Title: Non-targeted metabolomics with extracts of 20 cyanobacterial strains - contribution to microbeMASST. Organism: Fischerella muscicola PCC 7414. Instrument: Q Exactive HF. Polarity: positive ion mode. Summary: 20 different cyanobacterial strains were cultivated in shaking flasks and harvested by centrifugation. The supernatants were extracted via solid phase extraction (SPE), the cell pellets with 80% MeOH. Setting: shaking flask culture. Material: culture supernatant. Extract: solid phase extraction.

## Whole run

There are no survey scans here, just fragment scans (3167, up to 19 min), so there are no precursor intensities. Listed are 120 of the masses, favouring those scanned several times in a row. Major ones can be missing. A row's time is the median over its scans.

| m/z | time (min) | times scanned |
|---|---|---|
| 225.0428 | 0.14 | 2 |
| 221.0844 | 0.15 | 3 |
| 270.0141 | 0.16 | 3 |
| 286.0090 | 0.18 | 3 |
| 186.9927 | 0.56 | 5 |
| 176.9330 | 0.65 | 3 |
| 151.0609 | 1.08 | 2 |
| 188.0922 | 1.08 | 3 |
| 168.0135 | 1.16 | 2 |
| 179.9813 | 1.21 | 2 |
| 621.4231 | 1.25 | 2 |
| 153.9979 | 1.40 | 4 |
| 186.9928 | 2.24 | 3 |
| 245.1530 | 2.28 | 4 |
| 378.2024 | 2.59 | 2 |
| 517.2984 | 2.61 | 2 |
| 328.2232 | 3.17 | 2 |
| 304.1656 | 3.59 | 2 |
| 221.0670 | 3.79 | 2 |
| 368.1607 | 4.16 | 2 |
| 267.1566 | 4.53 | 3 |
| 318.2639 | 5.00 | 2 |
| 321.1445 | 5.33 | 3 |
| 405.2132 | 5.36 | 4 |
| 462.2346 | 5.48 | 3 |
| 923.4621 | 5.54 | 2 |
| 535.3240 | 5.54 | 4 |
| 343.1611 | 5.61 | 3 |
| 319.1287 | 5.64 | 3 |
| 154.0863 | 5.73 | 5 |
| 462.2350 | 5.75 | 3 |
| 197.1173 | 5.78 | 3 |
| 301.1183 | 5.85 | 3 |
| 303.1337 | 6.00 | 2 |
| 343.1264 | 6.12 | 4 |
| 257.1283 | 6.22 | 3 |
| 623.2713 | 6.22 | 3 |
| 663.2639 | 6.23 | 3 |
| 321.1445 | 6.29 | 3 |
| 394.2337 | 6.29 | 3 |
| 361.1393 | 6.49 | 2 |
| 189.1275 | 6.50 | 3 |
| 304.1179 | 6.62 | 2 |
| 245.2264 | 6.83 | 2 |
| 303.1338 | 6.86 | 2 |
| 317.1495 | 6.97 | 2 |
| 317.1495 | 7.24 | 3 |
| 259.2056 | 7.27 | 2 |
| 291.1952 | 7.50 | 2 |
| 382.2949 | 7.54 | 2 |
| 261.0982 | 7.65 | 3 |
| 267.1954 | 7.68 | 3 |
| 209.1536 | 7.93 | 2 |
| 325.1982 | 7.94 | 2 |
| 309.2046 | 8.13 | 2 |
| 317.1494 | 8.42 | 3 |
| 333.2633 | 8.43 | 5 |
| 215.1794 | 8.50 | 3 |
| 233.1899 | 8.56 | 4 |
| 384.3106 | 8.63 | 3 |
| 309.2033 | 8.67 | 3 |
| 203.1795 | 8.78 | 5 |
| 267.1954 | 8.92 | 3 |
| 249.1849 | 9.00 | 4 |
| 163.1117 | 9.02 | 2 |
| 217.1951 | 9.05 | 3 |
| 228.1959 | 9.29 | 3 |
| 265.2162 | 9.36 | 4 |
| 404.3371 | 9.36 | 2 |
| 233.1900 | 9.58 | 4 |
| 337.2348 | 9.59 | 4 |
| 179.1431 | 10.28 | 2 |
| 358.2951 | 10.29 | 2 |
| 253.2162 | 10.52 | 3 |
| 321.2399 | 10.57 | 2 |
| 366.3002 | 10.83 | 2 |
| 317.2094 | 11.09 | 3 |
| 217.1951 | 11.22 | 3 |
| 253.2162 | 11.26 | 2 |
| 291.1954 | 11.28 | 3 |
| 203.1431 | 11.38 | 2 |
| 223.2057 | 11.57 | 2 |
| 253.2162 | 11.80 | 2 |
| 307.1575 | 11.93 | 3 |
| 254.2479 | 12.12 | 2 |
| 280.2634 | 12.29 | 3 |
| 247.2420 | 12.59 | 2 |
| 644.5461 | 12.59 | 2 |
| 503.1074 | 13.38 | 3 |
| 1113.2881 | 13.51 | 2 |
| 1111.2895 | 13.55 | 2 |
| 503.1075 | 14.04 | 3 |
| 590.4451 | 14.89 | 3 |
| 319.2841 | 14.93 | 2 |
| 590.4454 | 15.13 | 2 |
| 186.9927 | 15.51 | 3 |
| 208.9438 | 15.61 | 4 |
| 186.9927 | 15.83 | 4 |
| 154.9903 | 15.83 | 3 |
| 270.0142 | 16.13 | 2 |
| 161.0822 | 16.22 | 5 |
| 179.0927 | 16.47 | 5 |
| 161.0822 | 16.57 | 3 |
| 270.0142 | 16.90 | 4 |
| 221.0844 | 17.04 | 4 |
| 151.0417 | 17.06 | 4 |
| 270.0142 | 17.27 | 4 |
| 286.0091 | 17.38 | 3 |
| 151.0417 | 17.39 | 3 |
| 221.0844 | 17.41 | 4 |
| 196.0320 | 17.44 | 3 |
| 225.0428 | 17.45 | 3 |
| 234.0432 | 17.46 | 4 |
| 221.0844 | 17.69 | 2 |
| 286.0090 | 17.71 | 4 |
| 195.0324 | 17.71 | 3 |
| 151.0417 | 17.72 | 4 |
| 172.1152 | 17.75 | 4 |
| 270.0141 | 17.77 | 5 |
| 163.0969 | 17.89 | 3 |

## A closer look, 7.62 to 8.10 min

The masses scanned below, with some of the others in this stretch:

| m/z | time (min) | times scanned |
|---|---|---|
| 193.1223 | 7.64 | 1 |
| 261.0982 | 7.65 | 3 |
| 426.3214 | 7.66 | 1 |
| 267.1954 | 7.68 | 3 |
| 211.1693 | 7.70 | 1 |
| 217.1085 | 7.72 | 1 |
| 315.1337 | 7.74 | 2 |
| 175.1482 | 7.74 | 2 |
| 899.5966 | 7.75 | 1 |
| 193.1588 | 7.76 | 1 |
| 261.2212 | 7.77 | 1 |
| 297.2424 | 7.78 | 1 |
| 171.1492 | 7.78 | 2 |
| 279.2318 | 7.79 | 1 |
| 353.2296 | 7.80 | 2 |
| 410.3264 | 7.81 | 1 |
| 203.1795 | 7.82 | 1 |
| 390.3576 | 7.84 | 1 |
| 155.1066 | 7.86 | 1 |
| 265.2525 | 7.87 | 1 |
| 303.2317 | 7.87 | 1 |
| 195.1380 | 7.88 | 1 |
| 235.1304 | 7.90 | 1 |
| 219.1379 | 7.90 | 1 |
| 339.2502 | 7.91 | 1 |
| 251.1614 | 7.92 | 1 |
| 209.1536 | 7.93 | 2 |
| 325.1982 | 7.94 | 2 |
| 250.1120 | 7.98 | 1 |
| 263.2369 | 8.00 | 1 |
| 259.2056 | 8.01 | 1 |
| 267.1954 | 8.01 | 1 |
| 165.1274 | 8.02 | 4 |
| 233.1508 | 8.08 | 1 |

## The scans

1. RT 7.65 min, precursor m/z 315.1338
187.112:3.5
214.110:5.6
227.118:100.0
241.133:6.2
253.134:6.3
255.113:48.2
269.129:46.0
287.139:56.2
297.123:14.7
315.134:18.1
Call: Ion C17H19N2O4+, likely [M+H]+ of C17H18N2O4; structure open.
Ranked candidates for C17H18N2O4 [M+H]+: C=CC1=C(C)C(=O)NC1=Cc1[nH]c(C=O)c(CCC(=O)O)c1C (24%); C=CC1=C(C)C(=Cc2[nH]c(C=O)c(CCC(=O)O)c2C)NC1=O (6%); not listed (70%)
Annotated peaks: 315.134 = C17H19N2O4+ (precursor); 297.123 = C17H17N2O3+ (H2O lost); 287.139 = C16H19N2O3+ (CO lost); 269.129 = C16H17N2O2+ (CH2O2 lost); 255.113 = C15H15N2O2+ (C2H4O2 lost); 253.134 = C16H17N2O+ (CH2O3 lost); 227.118 = C14H15N2O+ (C3H4O3 lost)

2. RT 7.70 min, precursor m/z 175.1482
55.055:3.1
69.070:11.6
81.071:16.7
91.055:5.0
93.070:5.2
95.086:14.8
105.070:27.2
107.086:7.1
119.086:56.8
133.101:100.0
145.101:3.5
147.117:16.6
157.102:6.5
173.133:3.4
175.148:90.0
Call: Ion formula C13H19+; adduct and structure open.
Ranked candidates for C13H20O [M+H-H2O]+: 2,5,5-trimethyl-1,3,6,7-tetrahydronaphthalen-2-ol, CC1(O)CC=C2C(=CCCC2(C)C)C1 (12%); CC1=CC2=CC(O)CC(C)(C)C2CC1 (in silico) (3%); not listed (85%)
Annotated peaks: 175.148 = C13H19+ (precursor); 147.117 = C11H15+ (C2H4 lost); 133.101 = C10H13+ (C3H6 lost); 119.086 = C9H11+ (C4H8 lost); 107.086 = C8H11+ (C5H8 lost); 105.070 = C8H9+ (C5H10 lost); 95.086 = C7H11+ (C6H8 lost); 93.070 = C7H9+ (C6H10 lost); 91.055 = C7H7+ (C6H12 lost); 81.071 = C6H9+ (C7H10 lost); 69.070 = C5H9+

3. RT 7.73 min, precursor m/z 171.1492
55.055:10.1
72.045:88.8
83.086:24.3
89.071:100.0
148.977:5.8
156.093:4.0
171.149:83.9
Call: Ion C9H19N2O+, likely [M+H]+ of C9H18N2O; structure open.
Ranked candidates for C9H18N2O [M+H]+: 3-Cyclohexyl-1,1-dimethylurea, CN(C)C(=O)NC1CCCCC1 (28%); not listed (72%)
Annotated peaks: 171.149 = C9H19N2O+ (precursor); 89.071 = C3H9N2O+ (C6H10 lost); 83.086 = C6H11+ (C3H8N2O lost); 72.045 = C3H6NO+ (C6H13N lost); 55.055 = C4H7+

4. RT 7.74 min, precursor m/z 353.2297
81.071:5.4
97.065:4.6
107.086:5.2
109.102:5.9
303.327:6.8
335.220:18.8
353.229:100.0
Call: Precursor loses H2O to 335.220. Small ions: 109.102 C8H13+, 107.086 C8H11+, 97.065 C6H9O+, 81.071 C6H9+. Formula: undetermined. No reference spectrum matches.

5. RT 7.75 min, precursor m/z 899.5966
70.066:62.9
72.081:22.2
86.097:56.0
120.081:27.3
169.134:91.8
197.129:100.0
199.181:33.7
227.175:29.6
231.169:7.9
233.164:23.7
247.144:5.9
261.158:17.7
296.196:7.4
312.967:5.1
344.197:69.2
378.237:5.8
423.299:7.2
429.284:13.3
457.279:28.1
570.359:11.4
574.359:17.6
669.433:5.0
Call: Small ions: 169.134 C9H17N2O+, 120.081 C8H10N+, 86.097 C5H12N+, 72.081 C4H10N+. Formula: undetermined. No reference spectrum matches.

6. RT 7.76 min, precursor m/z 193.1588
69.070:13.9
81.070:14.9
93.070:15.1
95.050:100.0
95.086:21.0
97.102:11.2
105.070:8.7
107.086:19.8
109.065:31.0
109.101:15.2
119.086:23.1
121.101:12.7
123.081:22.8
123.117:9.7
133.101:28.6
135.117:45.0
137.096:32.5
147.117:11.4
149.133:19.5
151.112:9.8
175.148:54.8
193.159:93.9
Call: Ion formula C13H21O+; adduct and structure open.
Annotated peaks: 193.159 = C13H21O+ (precursor); 175.148 = C13H19+ (H2O lost); 151.112 = C10H15O+ (C3H6 lost); 149.133 = C11H17+ (C2H4O lost); 147.117 = C11H15+ (C2H6O lost); 137.096 = C9H13O+ (C4H8 lost); 135.117 = C10H15+ (C3H6O lost); 133.101 = C10H13+ (C3H8O lost); 123.117 = C9H15+ (C4H6O lost); 123.081 = C8H11O+ (C5H10 lost); 121.101 = C9H13+ (C4H8O lost); 119.086 = C9H11+ (C4H10O lost); 109.101 = C8H13+ (C5H8O lost); 109.065 = C7H9O+ (C6H12 lost); 107.086 = C8H11+ (C5H10O lost); 105.070 = C8H9+ (C5H12O lost); 97.102 = C7H13+ (C6H8O lost); 95.086 = C7H11+ (C6H10O lost); 95.050 = C6H7O+ (C7H14 lost); 93.070 = C7H9+; 81.070 = C6H9+; 69.070 = C5H9+

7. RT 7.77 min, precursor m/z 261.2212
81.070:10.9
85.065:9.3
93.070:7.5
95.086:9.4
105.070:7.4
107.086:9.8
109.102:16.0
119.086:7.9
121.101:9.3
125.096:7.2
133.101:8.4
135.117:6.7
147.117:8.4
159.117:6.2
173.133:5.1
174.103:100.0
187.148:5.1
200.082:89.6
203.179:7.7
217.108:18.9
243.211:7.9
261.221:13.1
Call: Ion formula C18H29O+; adduct and structure open. Another ion of the same compound would help confirm this.

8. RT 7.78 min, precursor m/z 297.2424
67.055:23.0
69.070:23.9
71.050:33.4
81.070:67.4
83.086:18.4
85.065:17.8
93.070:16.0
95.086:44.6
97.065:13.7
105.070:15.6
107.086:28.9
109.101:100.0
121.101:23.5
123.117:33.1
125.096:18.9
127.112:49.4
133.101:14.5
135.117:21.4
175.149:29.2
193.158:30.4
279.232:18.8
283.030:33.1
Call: Ion formula C18H33O3+; adduct and structure open.
Annotated peaks: 193.158 = C13H21O+; 135.117 = C10H15+; 133.101 = C10H13+; 127.112 = C8H15O+; 125.096 = C8H13O+; 123.117 = C9H15+; 121.101 = C9H13+; 109.101 = C8H13+; 107.086 = C8H11+; 105.070 = C8H9+; 97.065 = C6H9O+; 95.086 = C7H11+; 93.070 = C7H9+; 85.065 = C5H9O+; 83.086 = C6H11+; 81.070 = C6H9+; 71.050 = C4H7O+; 69.070 = C5H9+; 67.055 = C5H7+

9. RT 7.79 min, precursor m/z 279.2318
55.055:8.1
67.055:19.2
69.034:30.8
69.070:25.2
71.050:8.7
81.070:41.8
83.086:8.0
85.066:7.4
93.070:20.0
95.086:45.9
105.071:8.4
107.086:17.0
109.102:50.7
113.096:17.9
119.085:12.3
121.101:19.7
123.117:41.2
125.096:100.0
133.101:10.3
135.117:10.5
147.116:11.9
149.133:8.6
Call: Ion formula C18H31O2+; adduct and structure open.
Annotated peaks: 149.133 = C11H17+; 147.116 = C11H15+; 135.117 = C10H15+; 133.101 = C10H13+; 125.096 = C8H13O+; 123.117 = C9H15+; 121.101 = C9H13+; 119.085 = C9H11+; 113.096 = C7H13O+; 109.102 = C8H13+; 107.086 = C8H11+; 105.071 = C8H9+; 95.086 = C7H11+; 93.070 = C7H9+; 85.066 = C5H9O+; 83.086 = C6H11+; 81.070 = C6H9+; 71.050 = C4H7O+; 69.070 = C5H9+; 69.034 = C4H5O+; 67.055 = C5H7+; 55.055 = C4H7+

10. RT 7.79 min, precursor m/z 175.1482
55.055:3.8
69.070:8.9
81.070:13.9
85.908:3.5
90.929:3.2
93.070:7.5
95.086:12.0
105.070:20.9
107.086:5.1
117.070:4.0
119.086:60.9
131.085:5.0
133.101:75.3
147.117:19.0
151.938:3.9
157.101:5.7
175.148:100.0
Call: Ion formula C13H19+; adduct and structure open.
Annotated peaks: 175.148 = C13H19+ (precursor); 147.117 = C11H15+ (C2H4 lost); 133.101 = C10H13+ (C3H6 lost); 119.086 = C9H11+ (C4H8 lost); 117.070 = C9H9+ (C4H10 lost); 107.086 = C8H11+ (C5H8 lost); 105.070 = C8H9+ (C5H10 lost); 95.086 = C7H11+ (C6H8 lost); 93.070 = C7H9+ (C6H10 lost); 81.070 = C6H9+ (C7H10 lost); 69.070 = C5H9+; 55.055 = C4H7+

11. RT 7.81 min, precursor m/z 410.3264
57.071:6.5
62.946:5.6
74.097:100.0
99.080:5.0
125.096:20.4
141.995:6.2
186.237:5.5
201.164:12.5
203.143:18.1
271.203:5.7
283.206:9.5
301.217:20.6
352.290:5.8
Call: Ion formula C24H44NO4+; adduct and structure open.
Annotated peaks: 203.143 = C14H19O+; 201.164 = C15H21+; 125.096 = C8H13O+; 99.080 = C6H11O+; 74.097 = C4H12N+; 57.071 = C4H9+

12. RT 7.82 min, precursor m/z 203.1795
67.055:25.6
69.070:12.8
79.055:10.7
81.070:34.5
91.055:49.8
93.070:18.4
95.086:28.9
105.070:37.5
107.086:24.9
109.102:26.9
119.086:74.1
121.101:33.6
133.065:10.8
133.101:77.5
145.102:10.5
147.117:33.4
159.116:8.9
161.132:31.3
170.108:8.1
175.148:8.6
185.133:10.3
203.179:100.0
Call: Ion formula C15H23+; adduct and structure open.
Annotated peaks: 203.179 = C15H23+ (precursor); 175.148 = C13H19+ (C2H4 lost); 161.132 = C12H17+ (C3H6 lost); 147.117 = C11H15+ (C4H8 lost); 145.102 = C11H13+ (C4H10 lost); 133.101 = C10H13+ (C5H10 lost); 121.101 = C9H13+ (C6H10 lost); 119.086 = C9H11+ (C6H12 lost); 109.102 = C8H13+ (C7H10 lost); 107.086 = C8H11+ (C7H12 lost); 105.070 = C8H9+ (C7H14 lost); 95.086 = C7H11+; 93.070 = C7H9+; 91.055 = C7H7+; 81.070 = C6H9+; 79.055 = C6H7+; 69.070 = C5H9+; 67.055 = C5H7+

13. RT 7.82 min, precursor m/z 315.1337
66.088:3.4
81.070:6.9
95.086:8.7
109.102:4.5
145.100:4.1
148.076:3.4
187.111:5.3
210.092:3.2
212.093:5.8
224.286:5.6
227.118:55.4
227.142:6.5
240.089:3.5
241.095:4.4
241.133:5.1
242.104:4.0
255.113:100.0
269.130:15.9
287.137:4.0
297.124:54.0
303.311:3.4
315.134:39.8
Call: Ion C17H19N2O4+, likely [M+H]+ of C17H18N2O4; structure open.
Annotated peaks: 315.134 = C17H19N2O4+ (precursor); 297.124 = C17H17N2O3+ (H2O lost); 269.130 = C16H17N2O2+ (CH2O2 lost); 255.113 = C15H15N2O2+ (C2H4O2 lost); 227.118 = C14H15N2O+ (C3H4O3 lost); 212.093 = C10H14NO4+; 187.111 = C13H15O+; 109.102 = C8H13+; 95.086 = C7H11+; 81.070 = C6H9+

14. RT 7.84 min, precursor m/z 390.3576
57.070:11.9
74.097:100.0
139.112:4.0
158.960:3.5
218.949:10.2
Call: Best ion formula, uncertain: C22H48NO4+.
Annotated peaks: 74.097 = C4H12N+; 57.070 = C4H9+

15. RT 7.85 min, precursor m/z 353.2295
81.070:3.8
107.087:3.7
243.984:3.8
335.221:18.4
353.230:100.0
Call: Best ion formula, uncertain: C18H34NaO5+.

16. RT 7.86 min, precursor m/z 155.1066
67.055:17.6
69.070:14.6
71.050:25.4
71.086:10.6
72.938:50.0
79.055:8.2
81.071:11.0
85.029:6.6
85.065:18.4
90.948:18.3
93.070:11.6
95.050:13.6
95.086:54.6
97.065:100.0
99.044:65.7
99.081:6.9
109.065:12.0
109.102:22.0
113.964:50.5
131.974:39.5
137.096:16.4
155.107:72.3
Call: Ion formula C9H15O2+; adduct and structure open.
Annotated peaks: 155.107 = C9H15O2+ (precursor); 137.096 = C9H13O+ (H2O lost); 109.102 = C8H13+ (CH2O2 lost); 109.065 = C7H9O+ (C2H6O lost); 99.081 = C6H11O+ (C3H4O lost); 99.044 = C5H7O2+ (C4H8 lost); 97.065 = C6H9O+ (C3H6O lost); 95.086 = C7H11+ (C2H4O2 lost); 95.050 = C6H7O+ (C3H8O lost); 93.070 = C7H9+ (C2H6O2 lost); 85.065 = C5H9O+ (C4H6O lost); 85.029 = C4H5O2+ (C5H10 lost); 81.071 = C6H9+ (C3H6O2 lost); 79.055 = C6H7+ (C3H8O2 lost); 71.086 = C5H11+ (C4H4O2 lost); 71.050 = C4H7O+ (C5H8O lost); 69.070 = C5H9+ (C4H6O2 lost); 67.055 = C5H7+ (C4H8O2 lost)

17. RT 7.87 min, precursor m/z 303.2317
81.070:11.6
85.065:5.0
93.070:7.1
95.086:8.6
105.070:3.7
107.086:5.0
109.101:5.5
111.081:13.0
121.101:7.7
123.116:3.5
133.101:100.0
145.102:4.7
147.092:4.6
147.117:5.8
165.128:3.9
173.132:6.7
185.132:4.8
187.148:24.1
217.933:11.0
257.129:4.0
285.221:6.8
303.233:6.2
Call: Ion formula C20H31O2+; adduct and structure open.
Annotated peaks: 303.233 = C20H31O2+ (precursor); 285.221 = C20H29O+ (H2O lost); 187.148 = C14H19+; 185.132 = C14H17+; 173.132 = C13H17+; 147.117 = C11H15+; 145.102 = C11H13+; 133.101 = C10H13+; 121.101 = C9H13+; 111.081 = C7H11O+; 109.101 = C8H13+; 107.086 = C8H11+; 95.086 = C7H11+; 93.070 = C7H9+; 85.065 = C5H9O+; 81.070 = C6H9+

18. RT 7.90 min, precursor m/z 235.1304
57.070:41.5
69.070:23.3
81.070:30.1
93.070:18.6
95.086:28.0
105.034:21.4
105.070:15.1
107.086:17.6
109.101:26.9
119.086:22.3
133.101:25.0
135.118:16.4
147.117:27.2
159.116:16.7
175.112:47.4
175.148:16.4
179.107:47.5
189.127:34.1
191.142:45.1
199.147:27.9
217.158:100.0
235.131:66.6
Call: Ion formula C12H20NaO3+; adduct and structure open. Another ion of the same compound would help confirm this.
Annotated peaks: 235.131 = C12H20NaO3+ (precursor); 179.107 = C11H15O2+; 175.112 = C12H15O+; 159.116 = C12H15+; 147.117 = C11H15+; 135.118 = C10H15+; 133.101 = C10H13+; 119.086 = C9H11+; 109.101 = C8H13+; 107.086 = C8H11+; 105.070 = C8H9+; 105.034 = C7H5O+; 95.086 = C7H11+; 93.070 = C7H9+; 81.070 = C6H9+; 69.070 = C5H9+; 57.070 = C4H9+

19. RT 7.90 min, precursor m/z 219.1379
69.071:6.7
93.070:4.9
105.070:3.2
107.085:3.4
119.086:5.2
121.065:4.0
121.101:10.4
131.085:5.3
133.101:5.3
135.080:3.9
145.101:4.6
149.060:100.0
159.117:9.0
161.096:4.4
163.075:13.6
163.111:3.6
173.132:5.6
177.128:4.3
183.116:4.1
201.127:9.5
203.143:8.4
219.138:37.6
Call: Ion formula C14H19O2+; adduct and structure open.
Annotated peaks: 219.138 = C14H19O2+ (precursor); 201.127 = C14H17O+ (H2O lost); 177.128 = C12H17O+ (C2H2O lost); 173.132 = C13H17+ (CH2O2 lost); 163.075 = C10H11O2+ (C4H8 lost); 161.096 = C11H13O+ (C3H6O lost); 159.117 = C12H15+ (C2H4O2 lost); 149.060 = C9H9O2+ (C5H10 lost); 145.101 = C11H13+ (C3H6O2 lost); 133.101 = C10H13+ (C4H6O2 lost); 131.085 = C10H11+ (C4H8O2 lost); 121.101 = C9H13+ (C5H6O2 lost); 121.065 = C8H9O+ (C6H10O lost); 119.086 = C9H11+; 93.070 = C7H9+; 69.071 = C5H9+

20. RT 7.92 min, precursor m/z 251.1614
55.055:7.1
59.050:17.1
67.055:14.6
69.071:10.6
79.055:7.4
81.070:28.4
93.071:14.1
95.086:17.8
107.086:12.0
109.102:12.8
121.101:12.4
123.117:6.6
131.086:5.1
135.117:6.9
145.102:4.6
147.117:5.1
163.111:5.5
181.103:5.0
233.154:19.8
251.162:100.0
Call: Small ions: 123.117 C9H15+, 109.102 C8H13+, 95.086 C7H11+, 81.070 C6H9+. Formula: undetermined. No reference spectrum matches.

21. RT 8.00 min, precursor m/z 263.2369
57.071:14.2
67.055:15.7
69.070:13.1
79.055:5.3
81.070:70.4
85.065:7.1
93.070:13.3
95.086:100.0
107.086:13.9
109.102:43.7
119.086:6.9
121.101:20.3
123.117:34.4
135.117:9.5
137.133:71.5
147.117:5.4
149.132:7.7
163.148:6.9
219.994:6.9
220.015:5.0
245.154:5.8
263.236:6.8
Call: Ion C18H31O+, likely [M+H]+ of C18H30O; structure open. Likely class: Prenol lipids.
Ranked candidates for C18H30O [M+H]+: 2,2,8,12-tetramethyl-5-methylidenetrideca-7,11-dienal, C=C(CC=C(C)CCC=C(C)C)CCC(C)(C)C=O (9%); 6-methyl-8-(2,6,6-trimethylcyclohexen-1-yl)oct-5-en-2-one, CC(=O)CCC=C(C)CCC1=C(C)CCCC1(C)C (8%); 3,7,11-trimethyl-4-prop-1-en-2-yldodeca-1,6,10-trien-3-ol, C=CC(C)(O)C(CC=C(C)CCC=C(C)C)C(=C)C (4%); 6,10-dimethyl-4-(2-methylprop-1-enyl)dodeca-6,10-dien-2-one, CC=C(C)CCC=C(C)CC(C=C(C)C)CC(C)=O (4%); not listed (75%)
Annotated peaks: 263.236 = C18H31O+ (precursor); 163.148 = C12H19+; 149.132 = C11H17+; 147.117 = C11H15+; 137.133 = C10H17+; 135.117 = C10H15+; 123.117 = C9H15+; 121.101 = C9H13+; 119.086 = C9H11+; 109.102 = C8H13+; 107.086 = C8H11+; 95.086 = C7H11+; 93.070 = C7H9+; 85.065 = C5H9O+; 81.070 = C6H9+; 79.055 = C6H7+; 69.070 = C5H9+; 67.055 = C5H7+; 57.071 = C4H9+

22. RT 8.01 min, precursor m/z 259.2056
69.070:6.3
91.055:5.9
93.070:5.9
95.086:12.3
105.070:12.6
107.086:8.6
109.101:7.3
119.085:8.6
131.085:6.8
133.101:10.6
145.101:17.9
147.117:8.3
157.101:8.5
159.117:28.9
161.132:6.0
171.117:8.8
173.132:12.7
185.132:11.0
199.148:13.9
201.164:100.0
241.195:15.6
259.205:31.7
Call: Ion formula C18H27O+; adduct and structure open.
Annotated peaks: 259.205 = C18H27O+ (precursor); 241.195 = C18H25+ (H2O lost); 201.164 = C15H21+ (C3H6O lost); 199.148 = C15H19+ (C3H8O lost); 185.132 = C14H17+ (C4H10O lost); 173.132 = C13H17+ (C5H10O lost); 171.117 = C13H15+ (C5H12O lost); 161.132 = C12H17+ (C6H10O lost); 159.117 = C12H15+; 157.101 = C12H13+; 147.117 = C11H15+; 145.101 = C11H13+; 133.101 = C10H13+; 131.085 = C10H11+; 119.085 = C9H11+; 109.101 = C8H13+; 107.086 = C8H11+; 105.070 = C8H9+; 95.086 = C7H11+; 93.070 = C7H9+; 91.055 = C7H7+; 69.070 = C5H9+

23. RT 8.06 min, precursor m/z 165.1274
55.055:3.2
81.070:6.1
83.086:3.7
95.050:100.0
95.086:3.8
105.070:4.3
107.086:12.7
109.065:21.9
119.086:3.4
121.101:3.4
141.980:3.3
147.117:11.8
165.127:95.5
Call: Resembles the [M+H]+ spectrum of Cashmeran (CC1C(C)(C)C2=C(C(=O)CCC2)C1(C)C, m/z 207.1743); the precursor differs by -C3H6. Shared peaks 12, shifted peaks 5. Ion C11H17O+, neutral C11H16O. The scaffold is a hypothesis.
Annotated peaks: 165.127 = C11H17O+ (precursor); 147.117 = C11H15+ (H2O lost); 121.101 = C9H13+ (C2H4O lost); 119.086 = C9H11+ (C2H6O lost); 109.065 = C7H9O+ (C4H8 lost); 107.086 = C8H11+ (C3H6O lost); 105.070 = C8H9+ (C3H8O lost); 95.086 = C7H11+ (C4H6O lost); 95.050 = C6H7O+ (C5H10 lost); 83.086 = C6H11+ (C5H6O lost); 81.070 = C6H9+ (C5H8O lost)

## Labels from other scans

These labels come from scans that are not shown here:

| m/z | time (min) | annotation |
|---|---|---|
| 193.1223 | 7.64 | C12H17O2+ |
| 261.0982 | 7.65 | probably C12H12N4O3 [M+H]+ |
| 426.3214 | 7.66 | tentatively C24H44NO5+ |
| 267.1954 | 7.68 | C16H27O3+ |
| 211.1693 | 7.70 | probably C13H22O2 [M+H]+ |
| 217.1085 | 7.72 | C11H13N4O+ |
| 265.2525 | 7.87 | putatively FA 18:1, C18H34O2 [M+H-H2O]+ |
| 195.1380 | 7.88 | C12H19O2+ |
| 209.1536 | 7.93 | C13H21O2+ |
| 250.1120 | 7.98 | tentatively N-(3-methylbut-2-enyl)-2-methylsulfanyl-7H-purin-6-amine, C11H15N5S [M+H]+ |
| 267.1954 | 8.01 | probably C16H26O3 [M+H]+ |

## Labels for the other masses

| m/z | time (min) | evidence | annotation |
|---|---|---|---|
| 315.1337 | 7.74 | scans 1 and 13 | probably C17H18N2O4 [M+H]+ |
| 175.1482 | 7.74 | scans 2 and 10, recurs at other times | C13H19+ (perhaps background, or a peak's tail) |
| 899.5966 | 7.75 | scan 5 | unlabelled |
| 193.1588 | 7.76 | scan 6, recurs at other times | C13H21O+ (perhaps background, or a peak's tail) |
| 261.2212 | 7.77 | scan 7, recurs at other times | probably C18H29O+ (perhaps background, or a peak's tail) |
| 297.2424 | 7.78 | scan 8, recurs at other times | C18H33O3+ (perhaps background, or a peak's tail) |
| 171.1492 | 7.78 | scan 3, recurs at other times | probably C9H18N2O [M+H]+ (perhaps background, or a peak's tail) |
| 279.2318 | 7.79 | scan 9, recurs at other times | C18H31O2+ (perhaps background, or a peak's tail) |
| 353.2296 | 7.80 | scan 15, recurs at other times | tentatively C18H34NaO5+ (perhaps background, or a peak's tail) |
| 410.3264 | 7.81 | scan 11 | C24H44NO4+ |
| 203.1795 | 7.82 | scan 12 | C15H23+ |
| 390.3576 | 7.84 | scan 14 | tentatively C22H48NO4+ |
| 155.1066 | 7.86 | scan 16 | C9H15O2+ |
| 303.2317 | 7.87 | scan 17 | C20H31O2+ |
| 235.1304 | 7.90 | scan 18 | probably C12H20NaO3+ |
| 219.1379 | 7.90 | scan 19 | C14H19O2+ |
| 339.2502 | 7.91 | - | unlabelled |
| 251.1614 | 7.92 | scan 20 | unlabelled |
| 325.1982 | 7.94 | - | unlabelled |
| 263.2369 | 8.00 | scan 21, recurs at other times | probably C18H30O [M+H]+ (perhaps background, or a peak's tail) |
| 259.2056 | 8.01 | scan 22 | C18H27O+ |
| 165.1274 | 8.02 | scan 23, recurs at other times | probably C11H16O [M+H]+ (perhaps background, or a peak's tail) |
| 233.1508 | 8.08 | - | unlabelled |